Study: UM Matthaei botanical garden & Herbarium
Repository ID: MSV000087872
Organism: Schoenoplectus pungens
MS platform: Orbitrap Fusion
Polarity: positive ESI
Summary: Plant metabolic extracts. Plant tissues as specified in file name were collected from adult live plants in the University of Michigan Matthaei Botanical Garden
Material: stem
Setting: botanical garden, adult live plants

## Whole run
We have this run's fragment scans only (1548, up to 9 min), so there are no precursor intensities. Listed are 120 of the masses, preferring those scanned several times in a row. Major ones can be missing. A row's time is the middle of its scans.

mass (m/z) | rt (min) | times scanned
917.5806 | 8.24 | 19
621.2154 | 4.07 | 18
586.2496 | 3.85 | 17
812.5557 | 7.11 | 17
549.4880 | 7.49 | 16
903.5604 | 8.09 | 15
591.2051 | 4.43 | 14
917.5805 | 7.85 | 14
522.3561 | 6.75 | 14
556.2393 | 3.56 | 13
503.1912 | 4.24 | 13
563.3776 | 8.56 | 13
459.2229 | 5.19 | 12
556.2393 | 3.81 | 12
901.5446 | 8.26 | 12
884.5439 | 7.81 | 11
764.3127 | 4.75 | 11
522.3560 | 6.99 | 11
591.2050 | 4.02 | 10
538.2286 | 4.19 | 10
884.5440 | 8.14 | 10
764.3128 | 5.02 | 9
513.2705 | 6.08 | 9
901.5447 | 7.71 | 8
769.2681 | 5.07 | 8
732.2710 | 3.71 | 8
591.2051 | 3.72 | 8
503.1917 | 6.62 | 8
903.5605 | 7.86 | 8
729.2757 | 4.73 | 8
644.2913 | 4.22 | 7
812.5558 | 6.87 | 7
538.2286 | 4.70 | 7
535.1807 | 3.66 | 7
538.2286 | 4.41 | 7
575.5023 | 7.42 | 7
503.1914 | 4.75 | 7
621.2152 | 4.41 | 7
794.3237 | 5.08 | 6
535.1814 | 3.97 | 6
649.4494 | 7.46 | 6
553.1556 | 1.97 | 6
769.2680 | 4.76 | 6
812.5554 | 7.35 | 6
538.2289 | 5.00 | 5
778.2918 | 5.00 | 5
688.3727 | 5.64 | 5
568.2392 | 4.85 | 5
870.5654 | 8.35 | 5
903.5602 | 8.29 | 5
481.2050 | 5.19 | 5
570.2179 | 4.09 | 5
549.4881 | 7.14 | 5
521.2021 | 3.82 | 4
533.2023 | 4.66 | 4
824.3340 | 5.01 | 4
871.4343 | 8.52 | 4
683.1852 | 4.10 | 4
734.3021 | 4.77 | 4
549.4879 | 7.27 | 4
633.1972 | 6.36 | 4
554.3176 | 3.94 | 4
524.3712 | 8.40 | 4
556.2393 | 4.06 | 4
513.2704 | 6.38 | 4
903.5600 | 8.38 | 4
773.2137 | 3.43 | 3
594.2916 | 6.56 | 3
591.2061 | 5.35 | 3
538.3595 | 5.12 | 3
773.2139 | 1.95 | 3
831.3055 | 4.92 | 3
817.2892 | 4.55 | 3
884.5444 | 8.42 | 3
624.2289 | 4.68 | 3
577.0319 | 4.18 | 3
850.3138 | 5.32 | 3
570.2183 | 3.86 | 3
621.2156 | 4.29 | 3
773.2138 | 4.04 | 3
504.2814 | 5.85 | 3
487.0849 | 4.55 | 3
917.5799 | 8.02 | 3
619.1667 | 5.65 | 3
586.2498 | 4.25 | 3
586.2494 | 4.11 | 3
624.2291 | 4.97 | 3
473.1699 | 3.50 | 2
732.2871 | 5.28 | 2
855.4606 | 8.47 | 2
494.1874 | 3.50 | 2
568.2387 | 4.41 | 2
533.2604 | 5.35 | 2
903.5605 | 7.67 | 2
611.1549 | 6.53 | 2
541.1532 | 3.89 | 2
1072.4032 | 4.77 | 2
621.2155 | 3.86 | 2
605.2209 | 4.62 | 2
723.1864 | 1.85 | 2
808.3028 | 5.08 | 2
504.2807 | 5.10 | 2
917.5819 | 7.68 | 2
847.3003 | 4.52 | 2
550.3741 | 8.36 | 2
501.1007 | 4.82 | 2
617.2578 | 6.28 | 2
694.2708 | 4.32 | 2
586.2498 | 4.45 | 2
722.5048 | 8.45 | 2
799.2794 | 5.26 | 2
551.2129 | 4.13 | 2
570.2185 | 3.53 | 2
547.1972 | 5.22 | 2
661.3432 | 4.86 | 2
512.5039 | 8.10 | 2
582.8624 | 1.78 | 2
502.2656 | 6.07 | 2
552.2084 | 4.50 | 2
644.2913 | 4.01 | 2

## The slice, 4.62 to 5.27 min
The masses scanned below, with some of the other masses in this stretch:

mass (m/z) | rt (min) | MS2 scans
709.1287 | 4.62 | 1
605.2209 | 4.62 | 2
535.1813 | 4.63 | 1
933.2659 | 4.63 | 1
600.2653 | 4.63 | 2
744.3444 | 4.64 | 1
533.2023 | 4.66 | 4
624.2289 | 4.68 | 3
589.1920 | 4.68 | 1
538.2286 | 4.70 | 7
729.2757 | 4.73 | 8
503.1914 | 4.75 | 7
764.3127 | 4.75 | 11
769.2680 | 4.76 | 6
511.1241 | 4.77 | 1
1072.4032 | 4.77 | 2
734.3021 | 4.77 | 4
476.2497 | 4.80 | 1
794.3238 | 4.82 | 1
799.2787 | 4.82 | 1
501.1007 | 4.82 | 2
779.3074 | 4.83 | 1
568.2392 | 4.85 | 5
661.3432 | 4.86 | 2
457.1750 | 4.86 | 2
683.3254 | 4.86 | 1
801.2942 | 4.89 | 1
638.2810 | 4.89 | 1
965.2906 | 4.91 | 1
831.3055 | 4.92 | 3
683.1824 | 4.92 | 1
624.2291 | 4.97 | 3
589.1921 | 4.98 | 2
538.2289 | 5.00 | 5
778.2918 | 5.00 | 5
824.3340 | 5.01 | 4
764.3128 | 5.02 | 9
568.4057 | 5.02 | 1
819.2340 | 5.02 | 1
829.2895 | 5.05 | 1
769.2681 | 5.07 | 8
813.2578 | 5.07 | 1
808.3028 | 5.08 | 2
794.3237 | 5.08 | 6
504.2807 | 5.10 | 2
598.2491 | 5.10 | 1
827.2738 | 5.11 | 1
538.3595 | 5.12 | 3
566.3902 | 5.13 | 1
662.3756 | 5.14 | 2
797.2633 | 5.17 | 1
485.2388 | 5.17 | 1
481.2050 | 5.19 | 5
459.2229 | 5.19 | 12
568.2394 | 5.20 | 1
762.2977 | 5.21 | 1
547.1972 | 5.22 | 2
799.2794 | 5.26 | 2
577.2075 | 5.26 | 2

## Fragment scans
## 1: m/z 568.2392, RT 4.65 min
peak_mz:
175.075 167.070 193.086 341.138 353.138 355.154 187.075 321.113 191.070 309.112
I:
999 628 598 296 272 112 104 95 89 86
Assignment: [M+NH4]+ of C27H34O12; a weak lead is COc1cc(C2Oc3c(OC)cc(C=CCO)cc3C2COC2OC(CO)C(O)C(O)C2O)cc(OC)c1O or something close to it. (p = 0.52). Class: 2-arylbenzofuran flavonoids.
Annotated peaks:
  341.138: C20H21O5+
  309.112: C19H17O4+
  193.086: C11H13O3+
  191.070: C11H11O3+
  187.075: C12H11O2+
  175.075: C11H11O2+
  167.070: C9H11O3+

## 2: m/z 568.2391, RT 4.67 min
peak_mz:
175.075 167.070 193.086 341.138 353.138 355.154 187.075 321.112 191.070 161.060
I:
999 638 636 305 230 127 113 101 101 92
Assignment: [M+NH4]+ of C27H34O12; a weak lead is COc1cc(C2Oc3c(OC)cc(C=CCO)cc3C2COC2OC(CO)C(O)C(O)C2O)cc(OC)c1O or something close to it. (p = 0.52). Class: 2-arylbenzofuran flavonoids.
Annotated peaks:
  355.154: C21H23O5+
  341.138: C20H21O5+
  193.086: C11H13O3+
  191.070: C11H11O3+
  187.075: C12H11O2+
  175.075: C11H11O2+
  167.070: C9H11O3+
  161.060: C10H9O2+

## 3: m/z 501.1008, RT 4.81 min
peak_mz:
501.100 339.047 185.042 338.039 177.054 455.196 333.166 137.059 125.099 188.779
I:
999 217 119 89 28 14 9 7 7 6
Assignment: [M+Na]+ of C22H22O12; a weak lead is Isorhamnetin-3-O-glucoside, COc1cc(-c2oc3cc(O)cc(O)c3c(=O)c2OC2OC(CO)C(O)C(O)C2O)ccc1O or something close to it. (p = 0.64). Class: Flavonoids.
Annotated peaks:
  501.100: precursor
  339.047: C16H12NaO7+
  185.042: C6H10NaO5+
  177.054: C10H9O3+

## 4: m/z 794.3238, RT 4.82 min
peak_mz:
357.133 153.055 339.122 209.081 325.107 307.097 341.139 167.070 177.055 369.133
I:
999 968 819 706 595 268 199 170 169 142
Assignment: [M+NH4]+ of C38H48O17; a weak lead is COc1cc(C(O)C(CO)Oc2c(OC)cc(C3OC(c4cc(OC)c(O)c(OC)c4)C4COCC34)cc2OC)ccc1OC1OC(CO)C(O)C(O)C1O or something close to it. (p = 0.51). Class: Lignan glycosides.
Annotated peaks:
  357.133: C20H21O6+
  341.139: C20H21O5+
  339.122: C20H19O5+
  325.107: C19H17O5+
  307.097: C19H15O4+
  209.081: C11H13O4+
  177.055: C10H9O3+
  167.070: C9H11O3+
  153.055: C8H9O3+

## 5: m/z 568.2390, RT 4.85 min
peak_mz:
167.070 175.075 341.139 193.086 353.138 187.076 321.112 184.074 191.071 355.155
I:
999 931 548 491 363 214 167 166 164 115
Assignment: [M+NH4]+ of C27H34O12; a weak lead is COc1cc(C2Oc3c(OC)cc(C=CCO)cc3C2COC2OC(CO)C(O)C(O)C2O)cc(OC)c1O or something close to it. (p = 0.52). Class: 2-arylbenzofuran flavonoids.
Annotated peaks:
  355.155: C21H23O5+
  341.139: C20H21O5+
  193.086: C11H13O3+
  191.071: C11H11O3+
  187.076: C12H11O2+
  175.075: C11H11O2+
  167.070: C9H11O3+

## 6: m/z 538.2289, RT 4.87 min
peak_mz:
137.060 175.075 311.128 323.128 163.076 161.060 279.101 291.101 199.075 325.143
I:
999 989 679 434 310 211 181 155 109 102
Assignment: [M+NH4]+ of C26H32O11; a weak lead is COc1cc(C2Oc3c(OC)cc(C=CCO)cc3C2COC2OC(CO)C(O)C(O)C2O)ccc1O or something close to it. (p = 0.52). Class: 2-arylbenzofuran flavonoids.
Annotated peaks:
  311.128: C19H19O4+
  279.101: C18H15O3+
  199.075: C13H11O2+
  175.075: C11H11O2+
  163.076: C10H11O2+
  161.060: C10H9O2+
  137.060: C8H9O2+

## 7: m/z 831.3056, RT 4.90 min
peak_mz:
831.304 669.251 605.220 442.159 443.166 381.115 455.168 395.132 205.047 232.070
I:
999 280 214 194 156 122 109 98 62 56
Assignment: Ion C39H52NaO18+, likely [M+Na]+ of C39H52O18; structure open. (p = 0.85). Class: Lignan glycosides. This scan alone may not settle the call.
Annotated peaks:
  831.304: precursor
  455.168: C23H28NaO8+
  443.166: C31H23O3+
  442.159: C31H22O3+•
  395.132: C17H24NaO9+
  381.115: C25H17O4+
  205.047: C9H10NaO4+

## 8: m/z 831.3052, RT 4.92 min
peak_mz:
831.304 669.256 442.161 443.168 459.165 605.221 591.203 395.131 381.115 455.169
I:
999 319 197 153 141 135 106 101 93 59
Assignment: Ion C39H52NaO18+, likely [M+Na]+ of C39H52O18; structure open. This scan alone may not settle the call. (p = 0.83).
Annotated peaks:
  831.304: precursor
  605.221: C28H38NaO13+
  455.169: C23H28NaO8+
  443.168: C22H28NaO8+
  442.161: C22H27NaO8+•
  395.131: C26H19O4+

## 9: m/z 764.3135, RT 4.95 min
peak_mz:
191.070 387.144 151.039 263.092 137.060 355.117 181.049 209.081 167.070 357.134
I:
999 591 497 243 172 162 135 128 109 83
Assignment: [M+NH4]+ of C37H46O16; a weak lead is COc1cc(C2OC(c3cc(OC)c(OC(CO)C(O)c4ccc(OC5OC(CO)C(O)C(O)C5O)c(OC)c4)c(OC)c3)C3COCC23)ccc1O or something close to it. (p = 0.52). Class: Lignan glycosides.
Annotated peaks:
  387.144: C21H23O7+
  357.134: C20H21O6+
  263.092: C14H15O5+
  209.081: C11H13O4+
  191.070: C11H11O3+
  181.049: C9H9O4+
  167.070: C9H11O3+
  151.039: C8H7O3+
  137.060: C8H9O2+

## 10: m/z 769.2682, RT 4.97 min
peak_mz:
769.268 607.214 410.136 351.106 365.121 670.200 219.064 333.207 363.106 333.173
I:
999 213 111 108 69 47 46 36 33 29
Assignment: Appears at about the same time as scan 9, and the two masses fit one molecule, C37H46O16, as [M+NH4]+ there and [M+Na]+ here. The ion is then C37H46NaO16+.
Ranked candidates for C37H46O16 [M+Na]+:
  COc1cc(C2OCC3C(c4cc(OC)c(OC(CO)C(O)c5ccc(OC6OC(CO)C(O)C(O)C6O)c(OC)c5)c(OC)c4)OCC23)ccc1O (in silico), p=0.14
  COc1cc(C2OC(c3cc(OC)c(OC(CO)C(O)c4ccc(OC5OC(CO)C(O)C(O)C5O)c(OC)c4)c(OC)c3)C3COCC23)ccc1O, p=0.04
  none of these, p=0.82
Annotated peaks:
  769.268: precursor
  365.121: C16H22NaO8+
  363.106: C16H20NaO8+
  351.106: C15H20NaO8+
  333.207: C20H29O4+
  219.064: C10H12NaO4+

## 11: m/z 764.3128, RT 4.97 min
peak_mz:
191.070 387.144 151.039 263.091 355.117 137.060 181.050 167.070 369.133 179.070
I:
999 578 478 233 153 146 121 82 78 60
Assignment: [M+NH4]+ of C37H46O16; a weak lead is COc1cc(C2OC(c3cc(OC)c(OC(CO)C(O)c4ccc(OC5OC(CO)C(O)C(O)C5O)c(OC)c4)c(OC)c3)C3COCC23)ccc1O or something close to it. (p = 0.52). Class: Lignan glycosides.
Annotated peaks:
  387.144: C21H23O7+
  355.117: C20H19O6+
  263.091: C14H15O5+
  191.070: C11H11O3+
  181.050: C9H9O4+
  179.070: C10H11O3+
  167.070: C9H11O3+
  151.039: C8H7O3+
  137.060: C8H9O2+

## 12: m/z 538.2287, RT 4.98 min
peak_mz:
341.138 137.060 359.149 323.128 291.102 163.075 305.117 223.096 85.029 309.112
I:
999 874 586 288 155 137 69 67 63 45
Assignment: [M+NH4]+ of C26H32O11; a weak lead is Matairesinoside, COc1cc(CC2COC(=O)C2Cc2ccc(OC3OC(CO)C(O)C(O)C3O)c(OC)c2)ccc1O or something close to it. (p = 0.53). Class: Lignan glycosides.
Annotated peaks:
  359.149: C20H23O6+
  341.138: C20H21O5+
  291.102: C19H15O3+
  223.096: C12H15O4+
  163.075: C10H11O2+
  137.060: C8H9O2+
  85.029: C4H5O2+

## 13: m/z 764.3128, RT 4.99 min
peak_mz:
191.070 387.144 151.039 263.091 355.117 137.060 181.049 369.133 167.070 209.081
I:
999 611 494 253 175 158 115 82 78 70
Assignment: [M+NH4]+ of C37H46O16; a weak lead is COc1cc(C2OC(c3cc(OC)c(OC(CO)C(O)c4ccc(OC5OC(CO)C(O)C(O)C5O)c(OC)c4)c(OC)c3)C3COCC23)ccc1O or something close to it. (p = 0.52). Class: Lignan glycosides.
Annotated peaks:
  387.144: C21H23O7+
  355.117: C20H19O6+
  263.091: C14H15O5+
  209.081: C11H13O4+
  191.070: C11H11O3+
  181.049: C9H9O4+
  167.070: C9H11O3+
  151.039: C8H7O3+
  137.060: C8H9O2+

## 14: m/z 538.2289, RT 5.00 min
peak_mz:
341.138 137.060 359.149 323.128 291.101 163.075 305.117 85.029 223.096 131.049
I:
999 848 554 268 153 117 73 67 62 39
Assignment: [M+NH4]+ of C26H32O11; a weak lead is Matairesinoside, COc1cc(CC2COC(=O)C2Cc2ccc(OC3OC(CO)C(O)C(O)C3O)c(OC)c2)ccc1O or something close to it. (p = 0.53). Class: Lignan glycosides.
Annotated peaks:
  359.149: C20H23O6+
  341.138: C20H21O5+
  291.101: C19H15O3+
  223.096: C12H15O4+
  163.075: C10H11O2+
  137.060: C8H9O2+
  85.029: C4H5O2+

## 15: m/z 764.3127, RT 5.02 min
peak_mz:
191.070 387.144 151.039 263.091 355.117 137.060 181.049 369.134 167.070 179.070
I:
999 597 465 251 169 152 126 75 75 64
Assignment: [M+NH4]+ of C37H46O16; a weak lead is COc1cc(C2OC(c3cc(OC)c(OC(CO)C(O)c4ccc(OC5OC(CO)C(O)C(O)C5O)c(OC)c4)c(OC)c3)C3COCC23)ccc1O or something close to it. (p = 0.52). Class: Lignan glycosides.
Annotated peaks:
  387.144: C21H23O7+
  369.134: C21H21O6+
  263.091: C14H15O5+
  191.070: C11H11O3+
  181.049: C9H9O4+
  179.070: C10H11O3+
  167.070: C9H11O3+
  151.039: C8H7O3+
  137.060: C8H9O2+

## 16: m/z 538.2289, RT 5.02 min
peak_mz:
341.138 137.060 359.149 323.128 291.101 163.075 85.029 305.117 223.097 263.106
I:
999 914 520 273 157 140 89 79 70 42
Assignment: [M+NH4]+ of C26H32O11; a weak lead is Matairesinoside, COc1cc(CC2COC(=O)C2Cc2ccc(OC3OC(CO)C(O)C(O)C3O)c(OC)c2)ccc1O or something close to it. (p = 0.53). Class: Lignan glycosides.
Annotated peaks:
  359.149: C20H23O6+
  341.138: C20H21O5+
  291.101: C19H15O3+
  223.097: C12H15O4+
  163.075: C10H11O2+
  137.060: C8H9O2+
  85.029: C4H5O2+

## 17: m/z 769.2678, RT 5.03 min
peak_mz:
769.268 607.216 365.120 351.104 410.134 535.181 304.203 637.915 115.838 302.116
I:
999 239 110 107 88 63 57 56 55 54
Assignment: Elutes with scan 9, and together they fit one molecule, C37H46O16, as [M+NH4]+ there and [M+Na]+ here. [M+Na]+ of C37H46O16; a weak lead is COc1cc(C2OC(c3cc(OC)c(OC(CO)C(O)c4ccc(OC5OC(CO)C(O)C(O)C5O)c(OC)c4)c(OC)c3)C3COCC23)ccc1O or something close to it. (p = 0.51).
Annotated peaks:
  769.268: precursor
  607.216: C31H36NaO11+
  410.134: C21H23NaO7+•
  365.120: C25H17O3+
  302.116: C17H18O5+•

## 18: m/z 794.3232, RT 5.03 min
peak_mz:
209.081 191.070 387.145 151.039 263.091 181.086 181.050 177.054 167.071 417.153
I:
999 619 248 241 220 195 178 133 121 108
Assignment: [M+NH4]+ of C38H48O17; a weak lead is COc1cc(C(O)C(CO)Oc2c(OC)cc(C3OC(c4cc(OC)c(O)c(OC)c4)C4COCC34)cc2OC)ccc1OC1OC(CO)C(O)C(O)C1O or something close to it. (p = 0.52). Class: Lignan glycosides.
Annotated peaks:
  417.153: C32H19N+•
  387.145: C21H23O7+
  263.091: C14H15O5+
  209.081: C11H13O4+
  191.070: C11H11O3+
  181.086: C10H13O3+
  181.050: C9H9O4+
  177.054: C10H9O3+
  167.071: C9H11O3+
  151.039: C8H7O3+

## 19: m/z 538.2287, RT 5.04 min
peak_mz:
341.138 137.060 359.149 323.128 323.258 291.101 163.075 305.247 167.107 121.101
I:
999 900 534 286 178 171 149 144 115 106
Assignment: [M+NH4]+ of C26H32O11; a weak lead is Matairesinoside, COc1cc(CC2COC(=O)C2Cc2ccc(OC3OC(CO)C(O)C(O)C3O)c(OC)c2)ccc1O or something close to it. (p = 0.51). Class: Lignan glycosides.
Annotated peaks:
  359.149: C20H23O6+
  341.138: C20H21O5+
  291.101: C19H15O3+
  167.107: C10H15O2+
  163.075: C10H11O2+
  137.060: C8H9O2+
  121.101: C9H13+

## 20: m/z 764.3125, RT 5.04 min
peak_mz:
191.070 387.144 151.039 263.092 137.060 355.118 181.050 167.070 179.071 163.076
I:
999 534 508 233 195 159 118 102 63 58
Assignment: [M+NH4]+ of C37H46O16; a weak lead is COc1cc(C2OC(c3cc(OC)c(OC(CO)C(O)c4ccc(OC5OC(CO)C(O)C(O)C5O)c(OC)c4)c(OC)c3)C3COCC23)ccc1O or something close to it. (p = 0.52). Class: Lignan glycosides.
Annotated peaks:
  387.144: C21H23O7+
  355.118: C20H19O6+
  263.092: C14H15O5+
  191.070: C11H11O3+
  181.050: C9H9O4+
  179.071: C10H11O3+
  167.070: C9H11O3+
  163.076: C10H11O2+
  151.039: C8H7O3+
  137.060: C8H9O2+

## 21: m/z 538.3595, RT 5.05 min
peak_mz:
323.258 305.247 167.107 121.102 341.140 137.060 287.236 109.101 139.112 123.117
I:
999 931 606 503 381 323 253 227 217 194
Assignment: Ion formula probably C26H52NO10+. This scan alone may not settle the call. (p = 0.75).
Annotated peaks:
  167.107: C10H15O2+
  139.112: C9H15O+
  137.060: C8H9O2+
  123.117: C9H15+
  121.102: C9H13+
  109.101: C8H13+

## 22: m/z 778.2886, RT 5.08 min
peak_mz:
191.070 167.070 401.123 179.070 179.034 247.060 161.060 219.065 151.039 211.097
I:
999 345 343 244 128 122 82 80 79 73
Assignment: Ion C37H48NO17+, likely [M+NH4]+ of C37H44O17; structure open. (p = 0.97).
Annotated peaks:
  401.123: C21H21O8+
  247.060: C13H11O5+
  219.065: C12H11O4+
  211.097: C11H15O4+
  191.070: C11H11O3+
  179.070: C10H11O3+
  179.034: C9H7O4+
  167.070: C9H11O3+
  161.060: C10H9O2+
  151.039: C8H7O3+

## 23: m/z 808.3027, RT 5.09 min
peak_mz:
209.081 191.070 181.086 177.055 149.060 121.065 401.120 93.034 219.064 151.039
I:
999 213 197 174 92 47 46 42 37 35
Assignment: Ion formula probably C38H50NO18+. Another ion of the same compound would help confirm this. (p = 0.78).
Annotated peaks:
  209.081: C11H13O4+
  191.070: C11H11O3+
  181.086: C10H13O3+
  177.055: C10H9O3+
  149.060: C9H9O2+
  121.065: C8H9O+
  93.034: C6H5O+

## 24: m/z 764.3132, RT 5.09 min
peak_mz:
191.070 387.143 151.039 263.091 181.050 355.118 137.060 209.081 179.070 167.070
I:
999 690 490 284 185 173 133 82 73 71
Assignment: [M+NH4]+ of C37H46O16; a weak lead is COc1cc(C2OC(c3cc(OC)c(OC(CO)C(O)c4ccc(OC5OC(CO)C(O)C(O)C5O)c(OC)c4)c(OC)c3)C3COCC23)ccc1O or something close to it. (p = 0.52). Class: Lignan glycosides.
Annotated peaks:
  387.143: C21H23O7+
  355.118: C20H19O6+
  263.091: C14H15O5+
  209.081: C11H13O4+
  191.070: C11H11O3+
  181.050: C9H9O4+
  179.070: C10H11O3+
  167.070: C9H11O3+
  151.039: C8H7O3+
  137.060: C8H9O2+

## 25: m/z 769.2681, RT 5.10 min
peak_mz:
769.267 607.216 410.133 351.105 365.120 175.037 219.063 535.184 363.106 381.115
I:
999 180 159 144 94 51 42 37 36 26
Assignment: Comes out with scan 9, and the two masses fit one molecule, C37H46O16, as [M+NH4]+ there and [M+Na]+ here. The ion is then C37H46NaO16+.
Ranked candidates for C37H46O16 [M+Na]+:
  COc1cc(C2OCC3C(c4cc(OC)c(OC(CO)C(O)c5ccc(OC6OC(CO)C(O)C(O)C6O)c(OC)c5)c(OC)c4)OCC23)ccc1O (in silico), p=0.14
  COc1cc(C2OC(c3cc(OC)c(OC(CO)C(O)c4ccc(OC5OC(CO)C(O)C(O)C5O)c(OC)c4)c(OC)c3)C3COCC23)ccc1O, p=0.04
  none of these, p=0.82
Annotated peaks:
  769.267: precursor
  607.216: C31H36NaO11+
  535.184: C26H31O12+
  410.133: C30H18O2+•
  381.115: C25H17O4+
  365.120: C25H17O3+
  363.106: C16H20NaO8+
  351.105: C15H20NaO8+
  219.063: C10H12NaO4+
  175.037: C8H8NaO3+

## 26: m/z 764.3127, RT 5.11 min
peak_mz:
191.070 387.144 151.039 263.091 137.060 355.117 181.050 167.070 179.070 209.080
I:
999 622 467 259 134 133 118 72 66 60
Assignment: [M+NH4]+ of C37H46O16; a weak lead is COc1cc(C2OC(c3cc(OC)c(OC(CO)C(O)c4ccc(OC5OC(CO)C(O)C(O)C5O)c(OC)c4)c(OC)c3)C3COCC23)ccc1O or something close to it. (p = 0.52).
Annotated peaks:
  387.144: C21H23O7+
  355.117: C20H19O6+
  263.091: C14H15O5+
  191.070: C11H11O3+
  181.050: C9H9O4+
  179.070: C10H11O3+
  167.070: C9H11O3+
  151.039: C8H7O3+
  137.060: C8H9O2+

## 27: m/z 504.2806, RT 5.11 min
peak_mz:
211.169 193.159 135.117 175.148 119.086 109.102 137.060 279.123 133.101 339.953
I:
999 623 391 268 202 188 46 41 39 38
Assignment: Ion C24H42NO10+, likely [M+NH4]+ of C24H38O10; structure open. (p = 0.97).
Annotated peaks:
  211.169: C13H23O2+
  193.159: C13H21O+
  175.148: C13H19+
  137.060: C8H9O2+
  135.117: C10H15+
  119.086: C9H11+
  109.102: C8H13+

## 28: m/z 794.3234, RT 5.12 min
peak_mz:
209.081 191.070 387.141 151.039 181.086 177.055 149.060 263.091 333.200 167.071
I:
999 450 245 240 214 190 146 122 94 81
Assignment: [M+NH4]+ of C38H48O17; a weak lead is COc1cc(C(O)C(CO)Oc2c(OC)cc(C3OC(c4cc(OC)c(O)c(OC)c4)C4COCC34)cc2OC)ccc1OC1OC(CO)C(O)C(O)C1O or something close to it. (p = 0.52). Class: Lignan glycosides.
Annotated peaks:
  263.091: C14H15O5+
  209.081: C11H13O4+
  191.070: C11H11O3+
  181.086: C10H13O3+
  177.055: C10H9O3+
  167.071: C9H11O3+
  151.039: C8H7O3+
  149.060: C9H9O2+

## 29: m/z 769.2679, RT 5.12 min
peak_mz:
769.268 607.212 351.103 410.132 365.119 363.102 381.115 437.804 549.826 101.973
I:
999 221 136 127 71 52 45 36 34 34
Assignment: Comes out with scan 9, and together they fit one molecule, C37H46O16, as [M+NH4]+ there and [M+Na]+ here. The ion is then C37H46NaO16+.

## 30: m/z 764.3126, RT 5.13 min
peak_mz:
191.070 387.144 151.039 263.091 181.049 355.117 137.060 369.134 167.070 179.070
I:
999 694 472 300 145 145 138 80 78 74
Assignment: [M+NH4]+ of C37H46O16; a weak lead is COc1cc(C2OC(c3cc(OC)c(OC(CO)C(O)c4ccc(OC5OC(CO)C(O)C(O)C5O)c(OC)c4)c(OC)c3)C3COCC23)ccc1O or something close to it. (p = 0.52). Class: Lignan glycosides.
Annotated peaks:
  387.144: C21H23O7+
  369.134: C21H21O6+
  263.091: C14H15O5+
  191.070: C11H11O3+
  181.049: C9H9O4+
  179.070: C10H11O3+
  167.070: C9H11O3+
  151.039: C8H7O3+
  137.060: C8H9O2+

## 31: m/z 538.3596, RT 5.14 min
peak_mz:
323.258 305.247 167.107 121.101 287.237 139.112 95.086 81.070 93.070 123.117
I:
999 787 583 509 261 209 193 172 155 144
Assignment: Ion formula probably C26H52NO10+. This scan alone may not settle the call. (p = 0.84).
Annotated peaks:
  287.237: C20H31O+
  167.107: C10H15O2+
  139.112: C9H15O+
  123.117: C9H15+
  121.101: C9H13+
  95.086: C7H11+
  93.070: C7H9+
  81.070: C6H9+

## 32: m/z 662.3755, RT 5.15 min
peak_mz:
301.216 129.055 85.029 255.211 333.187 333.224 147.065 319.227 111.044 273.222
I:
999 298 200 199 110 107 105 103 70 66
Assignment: Ion C32H56NO13+, likely [M+NH4]+ of C32H52O13; structure open. (p = 0.96). Class: Prenol lipids.
Annotated peaks:
  333.187: C23H25O2+
  319.227: C20H31O3+
  301.216: C20H29O2+
  273.222: C19H29O+
  255.211: C19H27+
  147.065: C6H11O4+
  129.055: C6H9O3+
  111.044: C6H7O2+
  85.029: C4H5O2+

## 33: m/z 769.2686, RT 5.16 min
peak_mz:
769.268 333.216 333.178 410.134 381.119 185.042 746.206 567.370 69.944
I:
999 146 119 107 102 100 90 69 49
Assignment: This mass peaks at the same time as that of scan 9, and together they fit one molecule, C37H46O16, as [M+NH4]+ there and [M+Na]+ here. The ion is then C37H46NaO16+.

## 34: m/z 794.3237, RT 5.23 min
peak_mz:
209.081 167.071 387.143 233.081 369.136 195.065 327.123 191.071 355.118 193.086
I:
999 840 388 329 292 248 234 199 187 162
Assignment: Ion C38H52NO17+, likely [M+NH4]+ of C38H48O17; structure open. (p = 0.97).
Annotated peaks:
  369.136: C21H21O6+
  355.118: C20H19O6+
  327.123: C19H19O5+
  233.081: C13H13O4+
  209.081: C11H13O4+
  195.065: C10H11O4+
  193.086: C11H13O3+
  191.071: C11H11O3+
  167.071: C9H11O3+

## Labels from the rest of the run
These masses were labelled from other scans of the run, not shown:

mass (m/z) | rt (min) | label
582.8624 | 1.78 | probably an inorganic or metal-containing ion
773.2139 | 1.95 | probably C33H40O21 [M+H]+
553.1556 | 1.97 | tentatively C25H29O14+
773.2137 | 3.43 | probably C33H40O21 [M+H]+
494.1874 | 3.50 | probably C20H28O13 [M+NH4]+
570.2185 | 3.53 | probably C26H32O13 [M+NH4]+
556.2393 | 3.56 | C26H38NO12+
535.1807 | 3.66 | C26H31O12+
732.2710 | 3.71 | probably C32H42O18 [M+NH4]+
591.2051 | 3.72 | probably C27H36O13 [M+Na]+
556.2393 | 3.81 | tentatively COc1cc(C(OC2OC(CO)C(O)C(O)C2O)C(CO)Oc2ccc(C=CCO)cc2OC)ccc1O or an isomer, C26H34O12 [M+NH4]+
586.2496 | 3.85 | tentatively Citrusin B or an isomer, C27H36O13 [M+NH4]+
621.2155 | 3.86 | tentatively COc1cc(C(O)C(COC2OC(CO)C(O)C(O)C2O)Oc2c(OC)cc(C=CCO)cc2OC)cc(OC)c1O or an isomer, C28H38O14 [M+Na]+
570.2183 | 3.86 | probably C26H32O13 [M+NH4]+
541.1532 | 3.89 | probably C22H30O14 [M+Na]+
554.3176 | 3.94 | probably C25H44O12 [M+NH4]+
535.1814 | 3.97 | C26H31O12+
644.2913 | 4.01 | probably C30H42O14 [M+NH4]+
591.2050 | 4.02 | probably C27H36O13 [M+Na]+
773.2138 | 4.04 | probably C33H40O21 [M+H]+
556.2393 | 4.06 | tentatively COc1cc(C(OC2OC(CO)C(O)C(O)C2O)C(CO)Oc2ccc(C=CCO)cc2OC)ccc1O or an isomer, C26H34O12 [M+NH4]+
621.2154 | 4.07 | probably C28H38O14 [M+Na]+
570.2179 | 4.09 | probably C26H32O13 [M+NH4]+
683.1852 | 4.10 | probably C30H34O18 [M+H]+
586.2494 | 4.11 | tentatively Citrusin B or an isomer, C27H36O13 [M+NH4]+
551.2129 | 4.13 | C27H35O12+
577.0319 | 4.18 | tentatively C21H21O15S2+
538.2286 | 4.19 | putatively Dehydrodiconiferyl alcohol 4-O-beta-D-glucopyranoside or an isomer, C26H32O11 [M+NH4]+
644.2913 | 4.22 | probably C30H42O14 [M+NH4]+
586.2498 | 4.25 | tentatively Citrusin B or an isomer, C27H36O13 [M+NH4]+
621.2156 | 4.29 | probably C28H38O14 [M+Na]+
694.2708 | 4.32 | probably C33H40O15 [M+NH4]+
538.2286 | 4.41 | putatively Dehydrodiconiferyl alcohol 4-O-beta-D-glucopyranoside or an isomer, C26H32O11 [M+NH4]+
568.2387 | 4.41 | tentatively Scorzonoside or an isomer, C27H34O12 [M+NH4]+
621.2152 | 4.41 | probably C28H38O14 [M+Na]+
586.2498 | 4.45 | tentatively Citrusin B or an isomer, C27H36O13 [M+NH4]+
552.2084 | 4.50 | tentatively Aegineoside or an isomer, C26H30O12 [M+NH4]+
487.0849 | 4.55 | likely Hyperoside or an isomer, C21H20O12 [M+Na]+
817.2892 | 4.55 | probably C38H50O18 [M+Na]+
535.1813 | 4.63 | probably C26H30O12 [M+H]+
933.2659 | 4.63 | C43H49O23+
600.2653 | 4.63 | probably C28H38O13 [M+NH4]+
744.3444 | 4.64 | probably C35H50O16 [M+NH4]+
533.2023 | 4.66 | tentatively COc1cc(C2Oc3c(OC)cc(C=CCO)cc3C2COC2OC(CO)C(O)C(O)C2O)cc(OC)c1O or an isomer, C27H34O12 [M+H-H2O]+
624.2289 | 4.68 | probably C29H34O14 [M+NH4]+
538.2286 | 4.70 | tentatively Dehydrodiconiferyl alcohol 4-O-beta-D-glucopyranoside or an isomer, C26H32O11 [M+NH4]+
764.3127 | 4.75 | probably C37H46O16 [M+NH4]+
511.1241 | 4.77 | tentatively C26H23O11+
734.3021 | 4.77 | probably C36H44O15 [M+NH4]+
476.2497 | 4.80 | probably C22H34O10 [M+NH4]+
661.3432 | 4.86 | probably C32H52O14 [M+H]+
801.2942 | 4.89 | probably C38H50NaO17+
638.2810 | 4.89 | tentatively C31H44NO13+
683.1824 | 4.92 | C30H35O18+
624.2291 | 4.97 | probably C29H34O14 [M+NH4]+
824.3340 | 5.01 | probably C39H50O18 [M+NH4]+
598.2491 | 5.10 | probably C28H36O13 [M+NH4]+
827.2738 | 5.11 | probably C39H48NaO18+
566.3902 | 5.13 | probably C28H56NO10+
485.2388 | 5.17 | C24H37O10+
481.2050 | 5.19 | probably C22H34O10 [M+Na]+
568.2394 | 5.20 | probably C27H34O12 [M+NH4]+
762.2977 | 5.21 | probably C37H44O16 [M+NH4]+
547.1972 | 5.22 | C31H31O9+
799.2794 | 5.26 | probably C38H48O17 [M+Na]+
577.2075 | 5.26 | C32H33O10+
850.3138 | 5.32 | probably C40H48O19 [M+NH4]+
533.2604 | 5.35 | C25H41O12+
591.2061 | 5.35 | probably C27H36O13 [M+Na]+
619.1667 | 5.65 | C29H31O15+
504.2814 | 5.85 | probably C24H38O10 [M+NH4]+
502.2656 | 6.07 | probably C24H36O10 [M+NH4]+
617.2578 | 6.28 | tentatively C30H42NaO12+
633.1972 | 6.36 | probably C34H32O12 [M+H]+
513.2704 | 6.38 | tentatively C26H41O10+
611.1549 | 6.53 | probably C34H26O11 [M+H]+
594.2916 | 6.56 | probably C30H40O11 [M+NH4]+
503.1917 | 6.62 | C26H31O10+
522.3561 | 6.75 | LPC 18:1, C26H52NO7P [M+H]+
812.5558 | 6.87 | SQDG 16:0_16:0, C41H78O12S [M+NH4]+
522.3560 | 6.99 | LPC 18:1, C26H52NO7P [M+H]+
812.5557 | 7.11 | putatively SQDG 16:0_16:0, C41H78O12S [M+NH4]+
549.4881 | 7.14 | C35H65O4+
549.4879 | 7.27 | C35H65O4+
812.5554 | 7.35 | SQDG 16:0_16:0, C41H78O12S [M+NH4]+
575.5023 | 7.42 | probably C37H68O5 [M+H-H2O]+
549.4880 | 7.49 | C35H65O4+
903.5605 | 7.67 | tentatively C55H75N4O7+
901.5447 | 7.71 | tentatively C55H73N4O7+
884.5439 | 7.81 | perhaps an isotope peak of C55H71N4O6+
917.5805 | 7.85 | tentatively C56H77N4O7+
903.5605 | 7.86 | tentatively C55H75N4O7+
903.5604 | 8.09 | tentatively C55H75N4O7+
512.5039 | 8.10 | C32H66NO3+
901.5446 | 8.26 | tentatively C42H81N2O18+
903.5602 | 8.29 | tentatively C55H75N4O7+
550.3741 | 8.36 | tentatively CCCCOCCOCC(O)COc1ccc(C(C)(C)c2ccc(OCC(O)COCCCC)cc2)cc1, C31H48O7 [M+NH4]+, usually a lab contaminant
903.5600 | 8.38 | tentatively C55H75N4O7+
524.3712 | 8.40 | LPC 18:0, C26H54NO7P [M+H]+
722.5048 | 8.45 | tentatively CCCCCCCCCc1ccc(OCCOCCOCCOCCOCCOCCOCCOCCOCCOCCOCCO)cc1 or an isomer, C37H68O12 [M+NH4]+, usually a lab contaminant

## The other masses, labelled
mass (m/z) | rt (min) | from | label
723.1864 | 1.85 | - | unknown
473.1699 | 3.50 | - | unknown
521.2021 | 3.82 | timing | probably [M+H-H2O]+ of the molecule that gives 556.2393 (C26H34O12)
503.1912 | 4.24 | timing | probably [M+H-H2O]+ of the molecule that gives 538.2286 (C26H32O11)
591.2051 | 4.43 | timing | probably [M+Na]+ of the molecule that gives 586.2498 (tentatively Citrusin B or an isomer)
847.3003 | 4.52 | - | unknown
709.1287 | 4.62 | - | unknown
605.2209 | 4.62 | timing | probably [M+Na]+ of the molecule that gives 600.2653 (C28H38O13)
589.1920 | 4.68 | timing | probably [M+H-H2O]+ of the molecule that gives 624.2289 (C29H34O14)
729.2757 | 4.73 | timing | probably [M+H-H2O]+ of the molecule that gives 764.3127 (C37H46O16)
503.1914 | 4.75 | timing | probably [M+H-H2O]+ of the molecule that gives 538.2286 (C26H32O11)
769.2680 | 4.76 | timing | probably [M+Na]+ of the molecule that gives 764.3127 (C37H46O16)
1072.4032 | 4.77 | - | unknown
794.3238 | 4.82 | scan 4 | tentatively COc1cc(C(O)C(CO)Oc2c(OC)cc(C3OC(c4cc(OC)c(O)c(OC)c4)C4COCC34)cc2OC)ccc1OC1OC(CO)C(O)C(O)C1O or an isomer, C38H48O17 [M+NH4]+
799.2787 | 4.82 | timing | probably [M+Na]+ of the molecule that gives 794.3238 (C38H48O17)
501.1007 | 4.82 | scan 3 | tentatively Isorhamnetin-3-O-glucoside or an isomer, C22H22O12 [M+Na]+
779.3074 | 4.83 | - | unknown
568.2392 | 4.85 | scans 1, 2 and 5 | tentatively COc1cc(C2Oc3c(OC)cc(C=CCO)cc3C2COC2OC(CO)C(O)C(O)C2O)cc(OC)c1O or an isomer, C27H34O12 [M+NH4]+
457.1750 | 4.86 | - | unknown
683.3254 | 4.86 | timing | probably [M+Na]+ of the molecule that gives 661.3432 (C32H52O14)
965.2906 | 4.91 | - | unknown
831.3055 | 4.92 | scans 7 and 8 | probably C39H52O18 [M+Na]+
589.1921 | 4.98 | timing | probably [M+H-H2O]+ of the molecule that gives 624.2291 (C29H34O14)
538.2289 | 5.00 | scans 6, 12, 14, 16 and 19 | tentatively COc1cc(C2Oc3c(OC)cc(C=CCO)cc3C2COC2OC(CO)C(O)C(O)C2O)ccc1O or an isomer, C26H32O11 [M+NH4]+
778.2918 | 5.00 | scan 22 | probably C37H44O17 [M+NH4]+
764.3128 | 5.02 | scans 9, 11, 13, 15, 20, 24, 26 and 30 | tentatively COc1cc(C2OC(c3cc(OC)c(OC(CO)C(O)c4ccc(OC5OC(CO)C(O)C(O)C5O)c(OC)c4)c(OC)c3)C3COCC23)ccc1O or an isomer, C37H46O16 [M+NH4]+
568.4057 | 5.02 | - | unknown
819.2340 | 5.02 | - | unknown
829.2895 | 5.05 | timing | probably [M+Na]+ of the molecule that gives 824.3340 (C39H50O18)
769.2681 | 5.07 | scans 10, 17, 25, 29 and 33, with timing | probably [M+Na]+ of the molecule that gives 764.3128 (C37H46O16)
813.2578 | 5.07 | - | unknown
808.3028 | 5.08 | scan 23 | tentatively C38H50NO18+
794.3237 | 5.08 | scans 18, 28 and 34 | tentatively COc1cc(C(O)C(CO)Oc2c(OC)cc(C3OC(c4cc(OC)c(O)c(OC)c4)C4COCC34)cc2OC)ccc1OC1OC(CO)C(O)C(O)C1O or an isomer, C38H48O17 [M+NH4]+
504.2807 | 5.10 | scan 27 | probably C24H38O10 [M+NH4]+
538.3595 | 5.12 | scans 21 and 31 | tentatively C26H52NO10+
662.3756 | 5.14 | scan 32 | probably C32H52O13 [M+NH4]+
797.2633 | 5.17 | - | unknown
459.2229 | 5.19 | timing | probably [M+H]+ of the molecule that gives 481.2050 (C22H34O10)
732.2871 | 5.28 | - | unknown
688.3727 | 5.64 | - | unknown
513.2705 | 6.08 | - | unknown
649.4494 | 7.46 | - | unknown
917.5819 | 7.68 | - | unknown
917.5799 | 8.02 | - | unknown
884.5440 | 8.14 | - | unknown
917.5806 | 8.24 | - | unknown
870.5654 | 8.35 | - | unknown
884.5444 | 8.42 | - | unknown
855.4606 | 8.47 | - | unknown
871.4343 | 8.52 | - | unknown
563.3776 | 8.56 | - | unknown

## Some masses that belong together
- At 3.81 min, 2 masses probably come from one molecule, tentatively COc1cc(C(OC2OC(CO)C(O)C(O)C2O)C(CO)Oc2ccc(C=CCO)cc2OC)ccc1O or an isomer (C26H34O12): 556.2393 [M+NH4]+ and 521.2021 [M+H-H2O]+.
- At 4.19 min, 2 masses probably come from one molecule, putatively Dehydrodiconiferyl alcohol 4-O-beta-D-glucopyranoside or an isomer (C26H32O11): 538.2286 [M+NH4]+ and 503.1912 [M+H-H2O]+.
- At 4.45 min, 2 masses probably come from one molecule, tentatively Citrusin B or an isomer (C27H36O13): 586.2498 [M+NH4]+ and 591.2051 [M+Na]+.
- At 4.63 min, 2 masses probably come from one molecule, C28H38O13: 600.2653 [M+NH4]+ and 605.2209 [M+Na]+.
- At 4.68 min, 2 masses probably come from one molecule, C29H34O14: 624.2289 [M+NH4]+ and 589.1920 [M+H-H2O]+.
- At 4.70 min, 2 masses probably come from one molecule, tentatively Dehydrodiconiferyl alcohol 4-O-beta-D-glucopyranoside or an isomer (C26H32O11): 538.2286 [M+NH4]+ and 503.1914 [M+H-H2O]+.
- At 4.75 min, 3 masses probably come from one molecule, C37H46O16: 764.3127 [M+NH4]+, 769.2680 [M+Na]+ and 729.2757 [M+H-H2O]+.
- At 4.82 min, 2 masses probably come from one molecule, tentatively COc1cc(C(O)C(CO)Oc2c(OC)cc(C3OC(c4cc(OC)c(O)c(OC)c4)C4COCC34)cc2OC)ccc1OC1OC(CO)C(O)C(O)C1O or an isomer (C38H48O17): 794.3238 [M+NH4]+ and 799.2787 [M+Na]+.
- At 4.86 min, 2 masses probably come from one molecule, C32H52O14: 661.3432 [M+H]+ and 683.3254 [M+Na]+.
- At 4.97 min, 2 masses probably come from one molecule, C29H34O14: 624.2291 [M+NH4]+ and 589.1921 [M+H-H2O]+.
- At 5.01 min, 2 masses probably come from one molecule, C39H50O18: 824.3340 [M+NH4]+ and 829.2895 [M+Na]+.
- At 5.02 min, 2 masses probably come from one molecule, tentatively COc1cc(C2OC(c3cc(OC)c(OC(CO)C(O)c4ccc(OC5OC(CO)C(O)C(O)C5O)c(OC)c4)c(OC)c3)C3COCC23)ccc1O or an isomer (C37H46O16): 764.3128 [M+NH4]+ and 769.2681 [M+Na]+.
- At 5.19 min, 2 masses probably come from one molecule, C22H34O10: 481.2050 [M+Na]+ and 459.2229 [M+H]+.